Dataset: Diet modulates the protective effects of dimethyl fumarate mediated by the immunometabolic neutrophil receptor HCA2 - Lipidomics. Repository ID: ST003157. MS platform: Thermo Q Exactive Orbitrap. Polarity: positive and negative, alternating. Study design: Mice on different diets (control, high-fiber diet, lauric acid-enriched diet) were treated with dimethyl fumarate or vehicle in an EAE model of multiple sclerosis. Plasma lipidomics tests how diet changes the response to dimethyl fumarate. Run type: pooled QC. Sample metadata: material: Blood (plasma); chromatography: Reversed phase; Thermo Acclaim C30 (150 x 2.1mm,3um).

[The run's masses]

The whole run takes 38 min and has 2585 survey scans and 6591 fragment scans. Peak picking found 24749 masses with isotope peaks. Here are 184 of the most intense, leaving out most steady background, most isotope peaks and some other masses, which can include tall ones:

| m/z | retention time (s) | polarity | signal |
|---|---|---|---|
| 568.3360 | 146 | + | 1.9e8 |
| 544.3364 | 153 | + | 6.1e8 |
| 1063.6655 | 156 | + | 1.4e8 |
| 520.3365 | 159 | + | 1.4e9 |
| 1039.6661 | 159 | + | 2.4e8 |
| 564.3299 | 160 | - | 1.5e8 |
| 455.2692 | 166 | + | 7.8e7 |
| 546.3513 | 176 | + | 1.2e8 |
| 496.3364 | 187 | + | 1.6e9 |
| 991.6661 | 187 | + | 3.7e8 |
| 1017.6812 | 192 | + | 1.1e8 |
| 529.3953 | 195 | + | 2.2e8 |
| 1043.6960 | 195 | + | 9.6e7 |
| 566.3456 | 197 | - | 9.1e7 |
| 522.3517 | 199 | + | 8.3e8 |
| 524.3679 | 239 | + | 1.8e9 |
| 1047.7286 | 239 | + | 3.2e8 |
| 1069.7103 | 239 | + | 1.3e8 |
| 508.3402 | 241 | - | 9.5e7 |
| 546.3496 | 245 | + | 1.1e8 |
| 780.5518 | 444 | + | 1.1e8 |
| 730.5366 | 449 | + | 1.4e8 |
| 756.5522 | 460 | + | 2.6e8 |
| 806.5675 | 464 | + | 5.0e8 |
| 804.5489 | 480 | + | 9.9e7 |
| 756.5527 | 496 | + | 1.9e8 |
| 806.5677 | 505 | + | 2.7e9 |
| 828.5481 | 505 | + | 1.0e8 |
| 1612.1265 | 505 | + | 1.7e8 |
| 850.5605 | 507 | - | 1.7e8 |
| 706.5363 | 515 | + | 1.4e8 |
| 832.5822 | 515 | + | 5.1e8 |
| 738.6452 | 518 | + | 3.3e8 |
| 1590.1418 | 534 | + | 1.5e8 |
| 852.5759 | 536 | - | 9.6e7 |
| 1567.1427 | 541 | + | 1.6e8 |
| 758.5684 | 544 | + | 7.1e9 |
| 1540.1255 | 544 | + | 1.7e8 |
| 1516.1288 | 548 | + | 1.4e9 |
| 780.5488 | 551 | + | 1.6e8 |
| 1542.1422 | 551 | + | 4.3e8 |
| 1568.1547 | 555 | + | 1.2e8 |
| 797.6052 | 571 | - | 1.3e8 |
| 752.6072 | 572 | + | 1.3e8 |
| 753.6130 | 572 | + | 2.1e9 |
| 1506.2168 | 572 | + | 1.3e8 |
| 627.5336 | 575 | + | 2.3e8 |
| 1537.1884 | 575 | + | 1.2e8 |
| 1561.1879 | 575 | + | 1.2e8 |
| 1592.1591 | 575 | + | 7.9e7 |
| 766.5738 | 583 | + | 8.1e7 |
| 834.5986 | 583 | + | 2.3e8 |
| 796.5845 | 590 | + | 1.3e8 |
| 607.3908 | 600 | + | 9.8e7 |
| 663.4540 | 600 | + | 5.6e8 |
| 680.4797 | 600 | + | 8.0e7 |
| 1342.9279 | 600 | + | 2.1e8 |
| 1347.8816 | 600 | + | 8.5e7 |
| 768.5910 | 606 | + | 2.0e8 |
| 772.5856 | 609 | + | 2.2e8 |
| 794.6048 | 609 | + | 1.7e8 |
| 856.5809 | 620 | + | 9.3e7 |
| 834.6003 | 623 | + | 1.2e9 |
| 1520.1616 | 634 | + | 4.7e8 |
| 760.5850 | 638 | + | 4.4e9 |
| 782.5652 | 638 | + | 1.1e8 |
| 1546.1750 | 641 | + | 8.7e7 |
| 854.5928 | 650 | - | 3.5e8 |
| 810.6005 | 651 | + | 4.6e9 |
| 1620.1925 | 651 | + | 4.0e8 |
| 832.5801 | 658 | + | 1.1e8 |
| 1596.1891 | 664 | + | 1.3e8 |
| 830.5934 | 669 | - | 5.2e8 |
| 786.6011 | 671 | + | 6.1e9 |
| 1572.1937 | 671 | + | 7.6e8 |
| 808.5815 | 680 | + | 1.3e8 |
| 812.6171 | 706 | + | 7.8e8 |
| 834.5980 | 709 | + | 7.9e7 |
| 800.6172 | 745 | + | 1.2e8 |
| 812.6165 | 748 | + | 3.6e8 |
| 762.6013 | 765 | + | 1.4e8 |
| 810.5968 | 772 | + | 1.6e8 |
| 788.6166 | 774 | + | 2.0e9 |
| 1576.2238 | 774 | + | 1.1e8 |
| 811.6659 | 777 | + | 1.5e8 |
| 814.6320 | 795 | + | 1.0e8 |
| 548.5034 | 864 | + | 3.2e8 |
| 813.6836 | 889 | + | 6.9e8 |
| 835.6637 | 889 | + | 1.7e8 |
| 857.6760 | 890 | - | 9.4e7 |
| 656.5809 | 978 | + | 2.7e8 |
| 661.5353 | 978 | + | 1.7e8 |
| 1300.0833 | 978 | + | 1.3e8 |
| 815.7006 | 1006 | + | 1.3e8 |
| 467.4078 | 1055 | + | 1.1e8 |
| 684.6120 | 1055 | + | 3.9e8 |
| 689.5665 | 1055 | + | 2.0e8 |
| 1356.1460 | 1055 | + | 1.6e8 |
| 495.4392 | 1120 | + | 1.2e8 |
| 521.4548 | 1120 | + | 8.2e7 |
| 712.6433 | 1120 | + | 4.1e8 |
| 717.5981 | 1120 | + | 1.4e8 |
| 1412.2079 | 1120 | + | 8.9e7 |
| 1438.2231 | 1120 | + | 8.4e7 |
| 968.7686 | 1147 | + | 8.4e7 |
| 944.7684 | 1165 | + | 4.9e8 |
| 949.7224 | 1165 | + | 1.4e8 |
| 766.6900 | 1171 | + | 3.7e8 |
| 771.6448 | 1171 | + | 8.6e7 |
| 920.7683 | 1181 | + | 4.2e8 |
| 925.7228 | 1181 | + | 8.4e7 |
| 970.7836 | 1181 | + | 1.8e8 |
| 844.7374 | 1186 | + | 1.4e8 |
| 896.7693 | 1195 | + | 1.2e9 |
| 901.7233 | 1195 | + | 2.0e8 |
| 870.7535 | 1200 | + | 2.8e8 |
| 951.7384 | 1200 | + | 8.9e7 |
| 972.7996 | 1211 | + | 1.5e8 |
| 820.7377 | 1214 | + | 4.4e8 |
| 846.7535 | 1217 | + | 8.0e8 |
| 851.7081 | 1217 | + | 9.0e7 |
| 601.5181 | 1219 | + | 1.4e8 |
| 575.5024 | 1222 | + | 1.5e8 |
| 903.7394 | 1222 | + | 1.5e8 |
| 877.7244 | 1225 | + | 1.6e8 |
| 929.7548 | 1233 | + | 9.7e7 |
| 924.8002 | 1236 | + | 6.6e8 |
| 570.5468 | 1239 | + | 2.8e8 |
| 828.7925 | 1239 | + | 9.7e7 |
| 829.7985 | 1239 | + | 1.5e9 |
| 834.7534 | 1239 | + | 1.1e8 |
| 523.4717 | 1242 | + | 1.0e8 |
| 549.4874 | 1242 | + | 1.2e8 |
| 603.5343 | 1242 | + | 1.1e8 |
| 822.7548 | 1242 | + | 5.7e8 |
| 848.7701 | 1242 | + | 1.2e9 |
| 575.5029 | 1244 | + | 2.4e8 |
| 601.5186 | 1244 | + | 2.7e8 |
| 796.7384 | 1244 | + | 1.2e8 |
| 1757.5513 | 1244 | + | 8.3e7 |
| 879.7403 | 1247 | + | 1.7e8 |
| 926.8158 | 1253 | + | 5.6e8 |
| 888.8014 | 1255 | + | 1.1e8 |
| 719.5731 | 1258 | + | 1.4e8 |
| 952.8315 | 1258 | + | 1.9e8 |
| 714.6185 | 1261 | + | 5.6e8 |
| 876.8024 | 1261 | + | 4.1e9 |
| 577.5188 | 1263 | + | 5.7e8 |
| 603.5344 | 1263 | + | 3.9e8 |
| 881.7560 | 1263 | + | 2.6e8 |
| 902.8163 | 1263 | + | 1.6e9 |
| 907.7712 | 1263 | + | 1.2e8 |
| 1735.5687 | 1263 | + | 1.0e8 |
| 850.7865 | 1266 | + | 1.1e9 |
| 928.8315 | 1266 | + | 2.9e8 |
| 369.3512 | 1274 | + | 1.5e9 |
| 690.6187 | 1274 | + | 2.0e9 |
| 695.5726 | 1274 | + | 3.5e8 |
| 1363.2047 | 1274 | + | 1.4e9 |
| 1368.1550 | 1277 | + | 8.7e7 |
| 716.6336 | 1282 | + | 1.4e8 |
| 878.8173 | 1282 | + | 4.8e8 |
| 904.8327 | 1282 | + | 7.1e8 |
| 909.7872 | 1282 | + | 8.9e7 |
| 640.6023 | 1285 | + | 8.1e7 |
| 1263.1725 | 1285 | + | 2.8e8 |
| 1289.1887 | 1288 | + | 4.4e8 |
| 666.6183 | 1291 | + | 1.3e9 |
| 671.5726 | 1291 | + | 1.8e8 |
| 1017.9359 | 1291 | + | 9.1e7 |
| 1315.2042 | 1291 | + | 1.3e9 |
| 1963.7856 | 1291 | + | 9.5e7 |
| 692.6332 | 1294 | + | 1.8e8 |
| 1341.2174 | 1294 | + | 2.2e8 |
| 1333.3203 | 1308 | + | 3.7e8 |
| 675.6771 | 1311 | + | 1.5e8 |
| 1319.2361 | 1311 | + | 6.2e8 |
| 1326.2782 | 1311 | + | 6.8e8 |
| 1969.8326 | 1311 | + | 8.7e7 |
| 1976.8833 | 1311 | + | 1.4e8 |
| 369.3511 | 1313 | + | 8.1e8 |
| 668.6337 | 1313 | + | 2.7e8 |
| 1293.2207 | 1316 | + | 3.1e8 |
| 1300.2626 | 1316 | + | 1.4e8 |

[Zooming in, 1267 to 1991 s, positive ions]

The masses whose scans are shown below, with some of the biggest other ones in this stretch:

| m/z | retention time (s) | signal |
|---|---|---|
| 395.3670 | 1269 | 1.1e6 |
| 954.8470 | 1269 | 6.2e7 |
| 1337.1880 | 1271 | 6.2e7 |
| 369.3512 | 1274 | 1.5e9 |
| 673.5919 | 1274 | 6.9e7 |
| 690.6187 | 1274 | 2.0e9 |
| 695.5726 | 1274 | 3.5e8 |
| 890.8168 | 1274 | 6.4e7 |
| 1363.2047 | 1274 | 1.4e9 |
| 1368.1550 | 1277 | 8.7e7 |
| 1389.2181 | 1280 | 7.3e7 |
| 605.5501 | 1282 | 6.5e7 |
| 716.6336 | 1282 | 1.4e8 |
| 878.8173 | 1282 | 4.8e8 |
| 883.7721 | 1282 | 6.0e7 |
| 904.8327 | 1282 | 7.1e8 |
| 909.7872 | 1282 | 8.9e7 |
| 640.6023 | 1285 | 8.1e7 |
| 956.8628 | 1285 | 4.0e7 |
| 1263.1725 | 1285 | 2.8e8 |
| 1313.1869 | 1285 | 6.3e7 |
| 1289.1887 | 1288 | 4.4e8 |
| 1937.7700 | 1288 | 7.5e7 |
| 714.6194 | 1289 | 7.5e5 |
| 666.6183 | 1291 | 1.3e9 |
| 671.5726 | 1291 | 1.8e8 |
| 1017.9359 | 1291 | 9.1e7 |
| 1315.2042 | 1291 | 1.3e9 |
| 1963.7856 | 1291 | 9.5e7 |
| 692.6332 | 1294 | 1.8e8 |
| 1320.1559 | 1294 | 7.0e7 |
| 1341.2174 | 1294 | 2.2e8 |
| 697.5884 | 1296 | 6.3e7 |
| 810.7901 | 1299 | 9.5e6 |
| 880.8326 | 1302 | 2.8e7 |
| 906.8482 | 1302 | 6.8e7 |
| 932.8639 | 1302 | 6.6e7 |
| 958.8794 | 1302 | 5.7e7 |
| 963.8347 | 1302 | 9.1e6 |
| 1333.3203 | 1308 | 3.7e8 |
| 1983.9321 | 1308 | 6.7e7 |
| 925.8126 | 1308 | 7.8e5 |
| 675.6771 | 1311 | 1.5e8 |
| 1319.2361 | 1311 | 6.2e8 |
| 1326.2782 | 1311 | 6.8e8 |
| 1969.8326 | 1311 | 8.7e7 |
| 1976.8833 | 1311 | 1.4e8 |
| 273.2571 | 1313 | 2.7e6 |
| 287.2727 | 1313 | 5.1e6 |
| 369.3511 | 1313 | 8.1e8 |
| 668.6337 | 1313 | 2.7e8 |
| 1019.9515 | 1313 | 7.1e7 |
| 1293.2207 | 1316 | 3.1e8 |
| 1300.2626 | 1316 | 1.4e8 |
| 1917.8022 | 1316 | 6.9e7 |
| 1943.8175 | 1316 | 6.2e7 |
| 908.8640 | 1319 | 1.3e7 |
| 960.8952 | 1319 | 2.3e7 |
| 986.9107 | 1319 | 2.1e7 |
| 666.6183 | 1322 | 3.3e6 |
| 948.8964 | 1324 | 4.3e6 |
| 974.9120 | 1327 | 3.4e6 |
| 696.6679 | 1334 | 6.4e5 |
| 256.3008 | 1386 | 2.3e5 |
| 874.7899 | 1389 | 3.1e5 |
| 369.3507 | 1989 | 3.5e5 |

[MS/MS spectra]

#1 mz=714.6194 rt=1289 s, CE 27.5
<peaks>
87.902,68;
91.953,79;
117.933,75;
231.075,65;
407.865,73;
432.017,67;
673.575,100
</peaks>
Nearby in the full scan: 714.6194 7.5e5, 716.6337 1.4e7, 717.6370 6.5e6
The ion is C49H80NO2+. This scan alone may not settle the call. Some main peaks are unassigned, so the spectrum may be mixed.

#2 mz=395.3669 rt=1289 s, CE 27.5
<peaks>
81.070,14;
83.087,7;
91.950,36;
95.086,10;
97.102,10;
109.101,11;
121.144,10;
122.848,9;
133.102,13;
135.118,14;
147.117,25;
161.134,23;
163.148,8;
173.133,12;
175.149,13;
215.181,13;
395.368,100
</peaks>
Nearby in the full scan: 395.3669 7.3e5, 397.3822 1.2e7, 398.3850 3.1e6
Ion formula probably C29H47+. Likely class: Steroids and steroid derivatives.
Peak formulas, by exact mass: m/z 81.070 C6H9+; m/z 95.086 C7H11+; m/z 97.102 C7H13+; m/z 109.101 C8H13+; m/z 133.102 C10H13+; m/z 135.118 C10H15+; m/z 147.117 C11H15+; m/z 161.134 C12H17+; m/z 163.148 C12H19+; m/z 173.133 C13H17+; m/z 175.149 C13H19+; m/z 215.181 C16H23+; m/z 395.368 C29H47+ precursor

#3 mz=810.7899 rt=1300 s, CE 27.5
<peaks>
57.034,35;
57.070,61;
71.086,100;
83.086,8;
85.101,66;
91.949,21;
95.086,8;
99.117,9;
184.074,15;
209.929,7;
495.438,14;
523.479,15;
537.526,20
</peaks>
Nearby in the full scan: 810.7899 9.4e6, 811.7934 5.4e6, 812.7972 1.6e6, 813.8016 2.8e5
Likely formula C51H100O5 ([M+NH4]+, ion C51H104NO5+). Likely class: Glycerolipids.
Peak formulas, by exact mass: m/z 57.034 C3H5O+; m/z 57.070 C4H9+; m/z 71.086 C5H11+; m/z 83.086 C6H11+; m/z 85.101 C6H13+; m/z 95.086 C7H11+; m/z 99.117 C7H15+; m/z 537.526 C35H69O3+

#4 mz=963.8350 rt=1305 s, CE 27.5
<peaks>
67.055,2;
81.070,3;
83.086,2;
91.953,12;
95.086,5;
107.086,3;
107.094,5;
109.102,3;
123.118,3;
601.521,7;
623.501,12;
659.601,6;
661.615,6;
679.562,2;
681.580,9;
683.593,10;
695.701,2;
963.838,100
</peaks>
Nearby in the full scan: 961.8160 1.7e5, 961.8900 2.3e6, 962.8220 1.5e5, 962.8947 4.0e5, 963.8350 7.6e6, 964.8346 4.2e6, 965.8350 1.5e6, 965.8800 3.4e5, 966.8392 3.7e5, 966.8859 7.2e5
Likely formula C61H112O6 ([M+Na]+, ion C61H112NaO6+). Likely class: Glycerolipids.
Peak formulas, by exact mass: m/z 67.055 C5H7+; m/z 81.070 C6H9+; m/z 83.086 C6H11+; m/z 95.086 C7H11+; m/z 107.086 C8H11+; m/z 109.102 C8H13+; m/z 123.118 C9H15+; m/z 623.501 C39H68NaO4+; m/z 679.562 C43H76NaO4+; m/z 683.593 C43H80NaO4+; m/z 695.701 C47H92NaO+; m/z 963.838 C61H112NaO6+ precursor

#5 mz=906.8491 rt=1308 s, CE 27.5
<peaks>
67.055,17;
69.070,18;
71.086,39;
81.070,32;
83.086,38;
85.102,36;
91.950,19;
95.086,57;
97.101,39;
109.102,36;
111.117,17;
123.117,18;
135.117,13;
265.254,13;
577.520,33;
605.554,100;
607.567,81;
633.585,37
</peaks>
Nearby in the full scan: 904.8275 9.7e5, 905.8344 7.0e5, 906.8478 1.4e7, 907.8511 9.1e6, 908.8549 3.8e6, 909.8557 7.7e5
Level 3: TG 54:1 | C57H108O6 | [M+NH4]+.
Peak formulas, by exact mass: m/z 67.055 C5H7+; m/z 69.070 C5H9+; m/z 71.086 C5H11+; m/z 81.070 C6H9+; m/z 83.086 C6H11+; m/z 85.102 C6H13+; m/z 95.086 C7H11+; m/z 97.101 C7H13+; m/z 109.102 C8H13+; m/z 111.117 C8H15+; m/z 123.117 C9H15+; m/z 135.117 C10H15+; m/z 265.254 C18H33O+; m/z 577.520 C37H69O4+; m/z 605.554 C39H73O4+; m/z 607.567 C39H75O4+; m/z 633.585 C41H77O4+

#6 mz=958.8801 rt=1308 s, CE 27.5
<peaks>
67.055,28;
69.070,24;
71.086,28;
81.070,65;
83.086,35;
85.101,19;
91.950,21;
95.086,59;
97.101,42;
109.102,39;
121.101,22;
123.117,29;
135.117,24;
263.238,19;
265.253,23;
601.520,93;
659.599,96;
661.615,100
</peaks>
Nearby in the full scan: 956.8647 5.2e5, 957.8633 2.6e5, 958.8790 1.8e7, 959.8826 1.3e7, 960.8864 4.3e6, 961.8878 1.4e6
Appears at about the same time as scan 4, and the two masses fit one molecule, C61H112O6, as [M+Na]+ there and [M+NH4]+ here. triacylglycerol; TG 58:3; C61H112O6; [M+NH4]+.
Peak formulas, by exact mass: m/z 67.055 C5H7+; m/z 69.070 C5H9+; m/z 71.086 C5H11+; m/z 81.070 C6H9+; m/z 83.086 C6H11+; m/z 85.101 C6H13+; m/z 95.086 C7H11+; m/z 97.101 C7H13+; m/z 109.102 C8H13+; m/z 121.101 C9H13+; m/z 123.117 C9H15+; m/z 135.117 C10H15+; m/z 263.238 C18H31O+; m/z 265.253 C18H33O+; m/z 601.520 C39H69O4+; m/z 659.599 C43H79O4+; m/z 661.615 C43H81O4+

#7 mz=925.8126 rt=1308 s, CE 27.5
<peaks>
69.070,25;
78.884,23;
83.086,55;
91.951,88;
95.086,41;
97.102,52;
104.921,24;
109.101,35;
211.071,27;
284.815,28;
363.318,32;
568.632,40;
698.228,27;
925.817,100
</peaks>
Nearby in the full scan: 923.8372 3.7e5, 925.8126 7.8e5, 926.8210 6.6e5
Ion formula probably C58H110NaO6+. Another ion of the same compound would help confirm this.

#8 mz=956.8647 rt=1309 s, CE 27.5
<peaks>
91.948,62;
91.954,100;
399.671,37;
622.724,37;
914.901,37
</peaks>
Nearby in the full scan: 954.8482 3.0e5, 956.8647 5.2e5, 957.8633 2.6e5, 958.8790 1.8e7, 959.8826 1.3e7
Ion formula probably C61H114NO6+. Some main peaks are unassigned, so the spectrum may be mixed.

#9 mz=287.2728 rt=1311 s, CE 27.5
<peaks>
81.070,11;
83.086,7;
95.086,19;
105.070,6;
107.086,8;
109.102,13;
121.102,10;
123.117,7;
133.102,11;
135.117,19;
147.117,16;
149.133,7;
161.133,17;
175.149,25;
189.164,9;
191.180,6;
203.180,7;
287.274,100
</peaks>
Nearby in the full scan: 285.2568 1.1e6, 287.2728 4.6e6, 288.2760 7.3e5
The ion is C21H35+.
Peak formulas, by exact mass: m/z 81.070 C6H9+; m/z 83.086 C6H11+; m/z 95.086 C7H11+; m/z 105.070 C8H9+; m/z 107.086 C8H11+; m/z 109.102 C8H13+; m/z 121.102 C9H13+; m/z 123.117 C9H15+; m/z 133.102 C10H13+; m/z 135.117 C10H15+; m/z 147.117 C11H15+; m/z 149.133 C11H17+; m/z 161.133 C12H17+; m/z 175.149 C13H19+; m/z 189.164 C14H21+; m/z 191.180 C14H23+; m/z 203.180 C15H23+; m/z 287.274 C21H35+ precursor

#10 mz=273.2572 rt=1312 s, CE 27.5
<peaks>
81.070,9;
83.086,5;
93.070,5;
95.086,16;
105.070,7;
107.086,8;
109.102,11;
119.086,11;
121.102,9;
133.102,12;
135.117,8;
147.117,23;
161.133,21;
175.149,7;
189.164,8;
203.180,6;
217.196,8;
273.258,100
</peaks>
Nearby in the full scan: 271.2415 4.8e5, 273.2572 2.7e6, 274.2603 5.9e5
The ion is C20H33+.
Peak formulas, by exact mass: m/z 81.070 C6H9+; m/z 83.086 C6H11+; m/z 93.070 C7H9+; m/z 95.086 C7H11+; m/z 105.070 C8H9+; m/z 107.086 C8H11+; m/z 109.102 C8H13+; m/z 119.086 C9H11+; m/z 121.102 C9H13+; m/z 133.102 C10H13+; m/z 135.117 C10H15+; m/z 147.117 C11H15+; m/z 161.133 C12H17+; m/z 175.149 C13H19+; m/z 189.164 C14H21+; m/z 203.180 C15H23+; m/z 217.196 C16H25+; m/z 273.258 C20H33+ precursor

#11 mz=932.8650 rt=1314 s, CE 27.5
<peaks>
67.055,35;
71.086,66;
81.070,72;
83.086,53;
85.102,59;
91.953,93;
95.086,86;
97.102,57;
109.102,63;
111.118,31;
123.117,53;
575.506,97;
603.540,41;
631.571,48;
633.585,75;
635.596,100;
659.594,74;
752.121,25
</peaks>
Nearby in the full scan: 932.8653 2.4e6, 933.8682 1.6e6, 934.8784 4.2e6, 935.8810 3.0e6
Lipid: TG 56:2 (C59H110O6, [M+NH4]+). Only the total of carbons and double bonds is known.
Peak formulas, by exact mass: m/z 67.055 C5H7+; m/z 71.086 C5H11+; m/z 81.070 C6H9+; m/z 83.086 C6H11+; m/z 85.102 C6H13+; m/z 95.086 C7H11+; m/z 97.102 C7H13+; m/z 109.102 C8H13+; m/z 111.118 C8H15+; m/z 123.117 C9H15+; m/z 575.506 C37H67O4+; m/z 603.540 C39H71O4+; m/z 631.571 C41H75O4+; m/z 633.585 C41H77O4+; m/z 635.596 C41H79O4+; m/z 659.594 C43H79O4+

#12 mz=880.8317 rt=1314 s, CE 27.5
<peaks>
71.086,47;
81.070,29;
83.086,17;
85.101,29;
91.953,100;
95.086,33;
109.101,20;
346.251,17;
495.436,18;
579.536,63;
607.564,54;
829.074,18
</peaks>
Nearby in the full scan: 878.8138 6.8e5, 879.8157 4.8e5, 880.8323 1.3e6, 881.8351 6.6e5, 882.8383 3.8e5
Level 3: TG 52:0 | C55H106O6 | [M+NH4]+.
Peak formulas, by exact mass: m/z 71.086 C5H11+; m/z 81.070 C6H9+; m/z 83.086 C6H11+; m/z 85.101 C6H13+; m/z 95.086 C7H11+; m/z 109.101 C8H13+; m/z 579.536 C37H71O4+; m/z 607.564 C39H75O4+

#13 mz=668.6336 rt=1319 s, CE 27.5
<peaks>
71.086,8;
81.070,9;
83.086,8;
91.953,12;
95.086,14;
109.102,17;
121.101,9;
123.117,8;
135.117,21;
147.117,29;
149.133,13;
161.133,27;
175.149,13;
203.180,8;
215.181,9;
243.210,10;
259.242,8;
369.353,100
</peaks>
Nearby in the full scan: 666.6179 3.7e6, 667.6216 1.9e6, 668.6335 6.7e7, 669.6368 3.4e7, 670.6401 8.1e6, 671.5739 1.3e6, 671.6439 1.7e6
[M+NH4]+ of CE 18:1, C45H78O2 (rule-based lipid annotation).
Peak formulas, by exact mass: m/z 71.086 C5H11+; m/z 81.070 C6H9+; m/z 83.086 C6H11+; m/z 95.086 C7H11+; m/z 109.102 C8H13+; m/z 121.101 C9H13+; m/z 123.117 C9H15+; m/z 135.117 C10H15+; m/z 147.117 C11H15+; m/z 149.133 C11H17+; m/z 161.133 C12H17+; m/z 175.149 C13H19+; m/z 203.180 C15H23+; m/z 215.181 C16H23+; m/z 243.210 C18H27+; m/z 259.242 C19H31+; m/z 369.353 C27H45+

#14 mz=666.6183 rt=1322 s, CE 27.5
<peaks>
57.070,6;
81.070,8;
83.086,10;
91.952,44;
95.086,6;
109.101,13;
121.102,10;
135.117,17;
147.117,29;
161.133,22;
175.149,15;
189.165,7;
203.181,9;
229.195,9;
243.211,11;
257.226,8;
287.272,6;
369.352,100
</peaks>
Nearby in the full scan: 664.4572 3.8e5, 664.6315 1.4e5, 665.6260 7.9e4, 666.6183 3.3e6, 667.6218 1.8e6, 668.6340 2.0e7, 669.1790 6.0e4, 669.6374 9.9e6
cholesteryl ester; CE 18:2; C45H76O2; [M+NH4]+.
Peak formulas, by exact mass: m/z 57.070 C4H9+; m/z 81.070 C6H9+; m/z 83.086 C6H11+; m/z 95.086 C7H11+; m/z 109.101 C8H13+; m/z 121.102 C9H13+; m/z 135.117 C10H15+; m/z 147.117 C11H15+; m/z 161.133 C12H17+; m/z 175.149 C13H19+; m/z 189.165 C14H21+; m/z 203.181 C15H23+; m/z 229.195 C17H25+; m/z 243.211 C18H27+; m/z 257.226 C19H29+; m/z 287.272 C21H35+; m/z 369.352 C27H45+

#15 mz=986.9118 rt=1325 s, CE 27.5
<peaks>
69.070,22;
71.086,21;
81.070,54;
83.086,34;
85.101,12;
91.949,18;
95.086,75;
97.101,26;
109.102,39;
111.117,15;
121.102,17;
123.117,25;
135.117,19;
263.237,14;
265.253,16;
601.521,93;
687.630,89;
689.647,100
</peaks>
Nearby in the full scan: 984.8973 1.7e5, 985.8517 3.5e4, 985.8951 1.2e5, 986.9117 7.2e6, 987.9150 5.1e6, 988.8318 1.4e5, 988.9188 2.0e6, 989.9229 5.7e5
[M+NH4]+ of TG 60:3, C63H116O6 (rule-based lipid annotation).
Peak formulas, by exact mass: m/z 69.070 C5H9+; m/z 71.086 C5H11+; m/z 81.070 C6H9+; m/z 83.086 C6H11+; m/z 85.101 C6H13+; m/z 95.086 C7H11+; m/z 97.101 C7H13+; m/z 109.102 C8H13+; m/z 111.117 C8H15+; m/z 121.102 C9H13+; m/z 123.117 C9H15+; m/z 135.117 C10H15+; m/z 263.237 C18H31O+; m/z 265.253 C18H33O+; m/z 601.521 C39H69O4+; m/z 687.630 C45H83O4+; m/z 689.647 C45H85O4+

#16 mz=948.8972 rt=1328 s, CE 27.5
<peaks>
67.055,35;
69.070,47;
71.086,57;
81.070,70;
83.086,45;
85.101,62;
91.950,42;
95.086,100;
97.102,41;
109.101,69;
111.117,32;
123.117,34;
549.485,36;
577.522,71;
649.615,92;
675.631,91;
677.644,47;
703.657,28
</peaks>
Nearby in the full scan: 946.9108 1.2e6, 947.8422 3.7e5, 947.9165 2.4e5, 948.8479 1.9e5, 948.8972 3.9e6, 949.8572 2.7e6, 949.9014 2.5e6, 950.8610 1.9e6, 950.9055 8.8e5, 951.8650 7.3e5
Lipid: TG 57:1 (C60H114O6, [M+NH4]+).
Peak formulas, by exact mass: m/z 67.055 C5H7+; m/z 69.070 C5H9+; m/z 71.086 C5H11+; m/z 81.070 C6H9+; m/z 83.086 C6H11+; m/z 85.101 C6H13+; m/z 95.086 C7H11+; m/z 97.102 C7H13+; m/z 109.101 C8H13+; m/z 111.117 C8H15+; m/z 123.117 C9H15+; m/z 549.485 C35H65O4+; m/z 577.522 C37H69O4+; m/z 649.615 C42H81O4+; m/z 675.631 C44H83O4+; m/z 677.644 C44H85O4+; m/z 703.657 C46H87O4+

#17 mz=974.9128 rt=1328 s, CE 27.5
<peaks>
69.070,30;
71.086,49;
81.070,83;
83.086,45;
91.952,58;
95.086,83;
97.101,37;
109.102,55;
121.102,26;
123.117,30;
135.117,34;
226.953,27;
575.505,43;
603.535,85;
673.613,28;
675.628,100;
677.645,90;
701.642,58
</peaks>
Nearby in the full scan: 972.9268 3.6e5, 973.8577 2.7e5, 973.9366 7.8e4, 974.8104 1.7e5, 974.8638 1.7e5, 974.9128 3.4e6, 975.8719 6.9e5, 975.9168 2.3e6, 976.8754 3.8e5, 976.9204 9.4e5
[M+NH4]+ of TG 59:2, C62H116O6 (rule-based lipid annotation).
Peak formulas, by exact mass: m/z 69.070 C5H9+; m/z 71.086 C5H11+; m/z 81.070 C6H9+; m/z 83.086 C6H11+; m/z 95.086 C7H11+; m/z 97.101 C7H13+; m/z 109.102 C8H13+; m/z 121.102 C9H13+; m/z 123.117 C9H15+; m/z 135.117 C10H15+; m/z 575.505 C37H67O4+; m/z 603.535 C39H71O4+; m/z 673.613 C44H81O4+; m/z 675.628 C44H83O4+; m/z 677.645 C44H85O4+; m/z 701.642 C46H85O4+

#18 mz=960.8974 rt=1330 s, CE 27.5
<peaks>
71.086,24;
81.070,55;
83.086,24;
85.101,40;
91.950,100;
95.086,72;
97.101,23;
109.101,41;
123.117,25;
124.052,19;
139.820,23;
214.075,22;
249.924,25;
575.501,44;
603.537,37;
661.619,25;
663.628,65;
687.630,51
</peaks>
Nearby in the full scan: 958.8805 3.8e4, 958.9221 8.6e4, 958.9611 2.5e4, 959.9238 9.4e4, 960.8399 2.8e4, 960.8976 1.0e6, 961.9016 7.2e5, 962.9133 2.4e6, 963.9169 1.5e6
triacylglycerol; TG 58:2; C61H114O6; [M+NH4]+. Sum composition; the individual chains are not resolved.
Peak formulas, by exact mass: m/z 71.086 C5H11+; m/z 81.070 C6H9+; m/z 83.086 C6H11+; m/z 85.101 C6H13+; m/z 95.086 C7H11+; m/z 97.101 C7H13+; m/z 109.101 C8H13+; m/z 123.117 C9H15+; m/z 575.501 C37H67O4+; m/z 603.537 C39H71O4+; m/z 661.619 C43H81O4+; m/z 663.628 C43H83O4+; m/z 687.630 C45H83O4+

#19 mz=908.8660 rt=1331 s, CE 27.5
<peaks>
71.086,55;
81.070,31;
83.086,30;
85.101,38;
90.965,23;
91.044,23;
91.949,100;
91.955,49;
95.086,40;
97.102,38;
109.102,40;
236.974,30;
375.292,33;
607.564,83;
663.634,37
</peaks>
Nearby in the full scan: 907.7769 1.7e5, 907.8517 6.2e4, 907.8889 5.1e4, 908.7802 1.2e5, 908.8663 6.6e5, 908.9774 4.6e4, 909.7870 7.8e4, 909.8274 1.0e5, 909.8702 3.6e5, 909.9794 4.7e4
Level 3: TG 54:0 | C57H110O6 | [M+NH4]+.
Peak formulas, by exact mass: m/z 71.086 C5H11+; m/z 81.070 C6H9+; m/z 83.086 C6H11+; m/z 85.101 C6H13+; m/z 95.086 C7H11+; m/z 97.102 C7H13+; m/z 109.102 C8H13+; m/z 375.292 C24H39O3+; m/z 607.564 C39H75O4+; m/z 663.634 C43H83O4+

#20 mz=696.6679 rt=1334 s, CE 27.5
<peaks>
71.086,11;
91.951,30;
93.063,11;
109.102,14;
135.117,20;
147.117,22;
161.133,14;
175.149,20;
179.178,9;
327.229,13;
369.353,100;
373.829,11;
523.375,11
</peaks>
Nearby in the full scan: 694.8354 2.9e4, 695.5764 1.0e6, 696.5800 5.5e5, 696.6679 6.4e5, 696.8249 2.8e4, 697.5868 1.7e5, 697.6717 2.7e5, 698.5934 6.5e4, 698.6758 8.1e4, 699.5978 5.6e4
Fragments are those of a cholesteryl ester. Mass fits CE 20:1, C47H82O2, as [M+NH4]+.
Peak formulas, by exact mass: m/z 71.086 C5H11+; m/z 109.102 C8H13+; m/z 135.117 C10H15+; m/z 147.117 C11H15+; m/z 161.133 C12H17+; m/z 175.149 C13H19+; m/z 369.353 C27H45+

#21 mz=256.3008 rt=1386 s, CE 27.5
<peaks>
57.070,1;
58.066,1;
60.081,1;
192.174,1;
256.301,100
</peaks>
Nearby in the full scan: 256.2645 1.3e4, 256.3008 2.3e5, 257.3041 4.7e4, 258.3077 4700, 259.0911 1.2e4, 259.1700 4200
The ion is C17H38N+.
Peak formulas, by exact mass: m/z 57.070 C4H9+; m/z 58.066 C3H8N+; m/z 60.081 C3H10N+; m/z 256.301 C17H38N+ precursor

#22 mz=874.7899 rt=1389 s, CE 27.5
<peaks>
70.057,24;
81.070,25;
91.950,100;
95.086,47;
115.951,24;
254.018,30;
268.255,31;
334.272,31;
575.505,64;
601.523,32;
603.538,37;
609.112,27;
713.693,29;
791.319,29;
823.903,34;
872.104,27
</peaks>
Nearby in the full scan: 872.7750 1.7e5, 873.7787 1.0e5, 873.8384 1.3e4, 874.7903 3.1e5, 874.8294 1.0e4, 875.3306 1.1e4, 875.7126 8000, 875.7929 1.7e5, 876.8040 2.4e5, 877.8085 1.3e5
triacylglycerol; TG 52:3; C55H100O6; [M+NH4]+.
Peak formulas, by exact mass: m/z 81.070 C6H9+; m/z 95.086 C7H11+; m/z 575.505 C37H67O4+; m/z 601.523 C39H69O4+; m/z 603.538 C39H71O4+; m/z 713.693 C52H89+

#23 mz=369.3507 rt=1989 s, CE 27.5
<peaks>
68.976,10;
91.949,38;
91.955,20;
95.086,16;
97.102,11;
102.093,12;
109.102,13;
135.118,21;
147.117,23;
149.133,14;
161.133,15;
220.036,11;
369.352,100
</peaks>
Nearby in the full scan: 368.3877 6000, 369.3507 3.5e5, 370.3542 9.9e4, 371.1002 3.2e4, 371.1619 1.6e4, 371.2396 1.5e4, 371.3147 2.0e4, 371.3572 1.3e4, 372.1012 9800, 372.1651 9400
Ion formula probably C27H45+. The call may need more than this one scan.
Peak formulas, by exact mass: m/z 95.086 C7H11+; m/z 97.102 C7H13+; m/z 109.102 C8H13+; m/z 135.118 C10H15+; m/z 147.117 C11H15+; m/z 149.133 C11H17+; m/z 161.133 C12H17+; m/z 369.352 C27H45+ precursor
Structure candidates, most likely first: CCCCCCC(C)C1CCC2C3CC=C4CC(O)CCC4(C)C3CCC12C as [M+H-H2O]+, p=0.03; Cholesterol, CC(C)CCCC(C)C1CCC2C3CC=C4CC(O)CCC4(C)C3CCC12C as [M+H-H2O]+, p=0.03; 5-beta-cholestan-3-beta,6-beta-diol, CC(C)CCCC(C)C1CCC2C3CC(O)C4CC(O)CCC4(C)C3CCC12C as [M+H-2H2O]+, p=0.03; 5alpha-Hydroxycholesterol, CC(C)CCCC(C)C1CCC2C3CCC4(O)CC(O)CCC4(C)C3CCC12C as [M+H-2H2O]+, p=0.03; other, p=0.88

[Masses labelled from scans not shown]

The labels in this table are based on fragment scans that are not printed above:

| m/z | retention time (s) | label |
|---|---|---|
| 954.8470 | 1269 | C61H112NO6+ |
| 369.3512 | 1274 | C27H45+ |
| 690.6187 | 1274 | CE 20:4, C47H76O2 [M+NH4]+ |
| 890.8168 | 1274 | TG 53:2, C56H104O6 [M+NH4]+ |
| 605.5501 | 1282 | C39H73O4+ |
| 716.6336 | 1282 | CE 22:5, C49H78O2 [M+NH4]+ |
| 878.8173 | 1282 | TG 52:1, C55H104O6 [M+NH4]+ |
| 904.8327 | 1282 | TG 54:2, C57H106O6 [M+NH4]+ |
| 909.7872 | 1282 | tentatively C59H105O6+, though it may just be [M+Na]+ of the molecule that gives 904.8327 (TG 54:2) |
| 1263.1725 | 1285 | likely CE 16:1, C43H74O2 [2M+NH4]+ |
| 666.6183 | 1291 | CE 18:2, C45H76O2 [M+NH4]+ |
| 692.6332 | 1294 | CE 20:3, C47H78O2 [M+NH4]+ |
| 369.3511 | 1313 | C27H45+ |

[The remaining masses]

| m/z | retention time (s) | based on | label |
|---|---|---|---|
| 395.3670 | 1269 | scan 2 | tentatively C29H47+ |
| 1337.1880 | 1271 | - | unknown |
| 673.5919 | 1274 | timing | probably [M+H]+ of the molecule that gives 690.6187 (CE 20:4) |
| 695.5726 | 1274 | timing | probably [M+Na]+ of the molecule that gives 690.6187 (CE 20:4) |
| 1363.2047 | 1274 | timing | probably [2M+NH4]+ of the molecule that gives 690.6187 (CE 20:4) |
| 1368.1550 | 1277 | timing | probably [2M+Na]+ of the molecule that gives 690.6187 (CE 20:4) |
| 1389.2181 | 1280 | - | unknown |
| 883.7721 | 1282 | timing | probably [M+Na]+ of the molecule that gives 878.8173 (TG 52:1) |
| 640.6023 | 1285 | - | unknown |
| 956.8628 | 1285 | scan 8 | tentatively C61H114NO6+ (the spectrum may be mixed) |
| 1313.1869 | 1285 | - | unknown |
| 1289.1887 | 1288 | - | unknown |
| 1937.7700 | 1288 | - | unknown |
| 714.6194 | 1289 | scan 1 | probably C49H80NO2+ (the spectrum may be mixed) |
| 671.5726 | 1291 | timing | probably [M+Na]+ of the molecule that gives 666.6183 (CE 18:2) |
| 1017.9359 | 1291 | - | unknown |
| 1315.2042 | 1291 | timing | probably [2M+NH4]+ of the molecule that gives 666.6183 (CE 18:2) |
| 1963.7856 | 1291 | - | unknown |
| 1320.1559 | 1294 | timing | probably [2M+Na]+ of the molecule that gives 666.6183 (CE 18:2) |
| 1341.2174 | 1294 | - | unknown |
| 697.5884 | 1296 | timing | probably [M+Na]+ of the molecule that gives 692.6332 (CE 20:3) |
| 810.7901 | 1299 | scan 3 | probably C51H100O5 [M+NH4]+ |
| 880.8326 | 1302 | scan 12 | TG 52:0, C55H106O6 [M+NH4]+ |
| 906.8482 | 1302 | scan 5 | TG 54:1, C57H108O6 [M+NH4]+ |
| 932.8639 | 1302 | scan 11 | TG 56:2, C59H110O6 [M+NH4]+ |
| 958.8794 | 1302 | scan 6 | TG 58:3, C61H112O6 [M+NH4]+ |
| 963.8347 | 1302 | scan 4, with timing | probably [M+Na]+ of the molecule that gives 958.8794 (TG 58:3) |
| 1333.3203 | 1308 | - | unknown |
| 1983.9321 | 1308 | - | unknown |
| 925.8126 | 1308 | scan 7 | tentatively C58H110NaO6+ |
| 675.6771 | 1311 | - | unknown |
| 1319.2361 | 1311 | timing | probably [2M+NH4]+ of the molecule that gives 668.6337 (CE 18:1) |
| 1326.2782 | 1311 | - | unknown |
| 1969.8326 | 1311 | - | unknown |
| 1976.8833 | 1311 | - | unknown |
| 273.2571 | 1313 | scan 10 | C20H33+ |
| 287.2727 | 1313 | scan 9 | C21H35+ |
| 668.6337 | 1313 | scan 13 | CE 18:1, C45H78O2 [M+NH4]+ |
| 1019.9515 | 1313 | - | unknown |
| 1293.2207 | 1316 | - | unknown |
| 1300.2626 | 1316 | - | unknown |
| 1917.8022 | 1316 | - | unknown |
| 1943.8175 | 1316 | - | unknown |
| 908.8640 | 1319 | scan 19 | TG 54:0, C57H110O6 [M+NH4]+ |
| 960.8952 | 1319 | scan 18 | TG 58:2, C61H114O6 [M+NH4]+ |
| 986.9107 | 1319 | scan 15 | TG 60:3, C63H116O6 [M+NH4]+ |
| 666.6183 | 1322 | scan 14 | CE 18:2, C45H76O2 [M+NH4]+ |
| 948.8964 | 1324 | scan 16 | TG 57:1, C60H114O6 [M+NH4]+ |
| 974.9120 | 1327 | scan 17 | TG 59:2, C62H116O6 [M+NH4]+ |
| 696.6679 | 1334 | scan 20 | CE 20:1, C47H82O2 [M+NH4]+ |
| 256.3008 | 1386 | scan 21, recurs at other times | C17H38N+ (perhaps background, or a peak's tail) |
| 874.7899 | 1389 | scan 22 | TG 52:3, C55H100O6 [M+NH4]+ |
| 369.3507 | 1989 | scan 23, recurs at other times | tentatively C27H45+ (perhaps background, or a peak's tail) |

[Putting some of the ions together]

- At 1274 s, 5 masses probably come from one molecule, CE 20:4 (C47H76O2): 690.6187 [M+NH4]+, 673.5919 [M+H]+, 695.5726 [M+Na]+, 1368.1550 [2M+Na]+ and 1363.2047 [2M+NH4]+.
- At 1282 s, 2 masses probably come from one molecule, TG 52:1 (C55H104O6): 878.8173 [M+NH4]+ and 883.7721 [M+Na]+.
- At 1291 s, 4 masses probably come from one molecule, CE 18:2 (C45H76O2): 666.6183 [M+NH4]+, 671.5726 [M+Na]+, 1320.1559 [2M+Na]+ and 1315.2042 [2M+NH4]+.
- At 1294 s, 2 masses probably come from one molecule, CE 20:3 (C47H78O2): 692.6332 [M+NH4]+ and 697.5884 [M+Na]+.
- At 1302 s, 2 masses probably come from one molecule, TG 58:3 (C61H112O6): 958.8794 [M+NH4]+ and 963.8347 [M+Na]+.
- At 1313 s, 2 masses probably come from one molecule, CE 18:1 (C45H78O2): 668.6337 [M+NH4]+ and 1319.2361 [2M+NH4]+.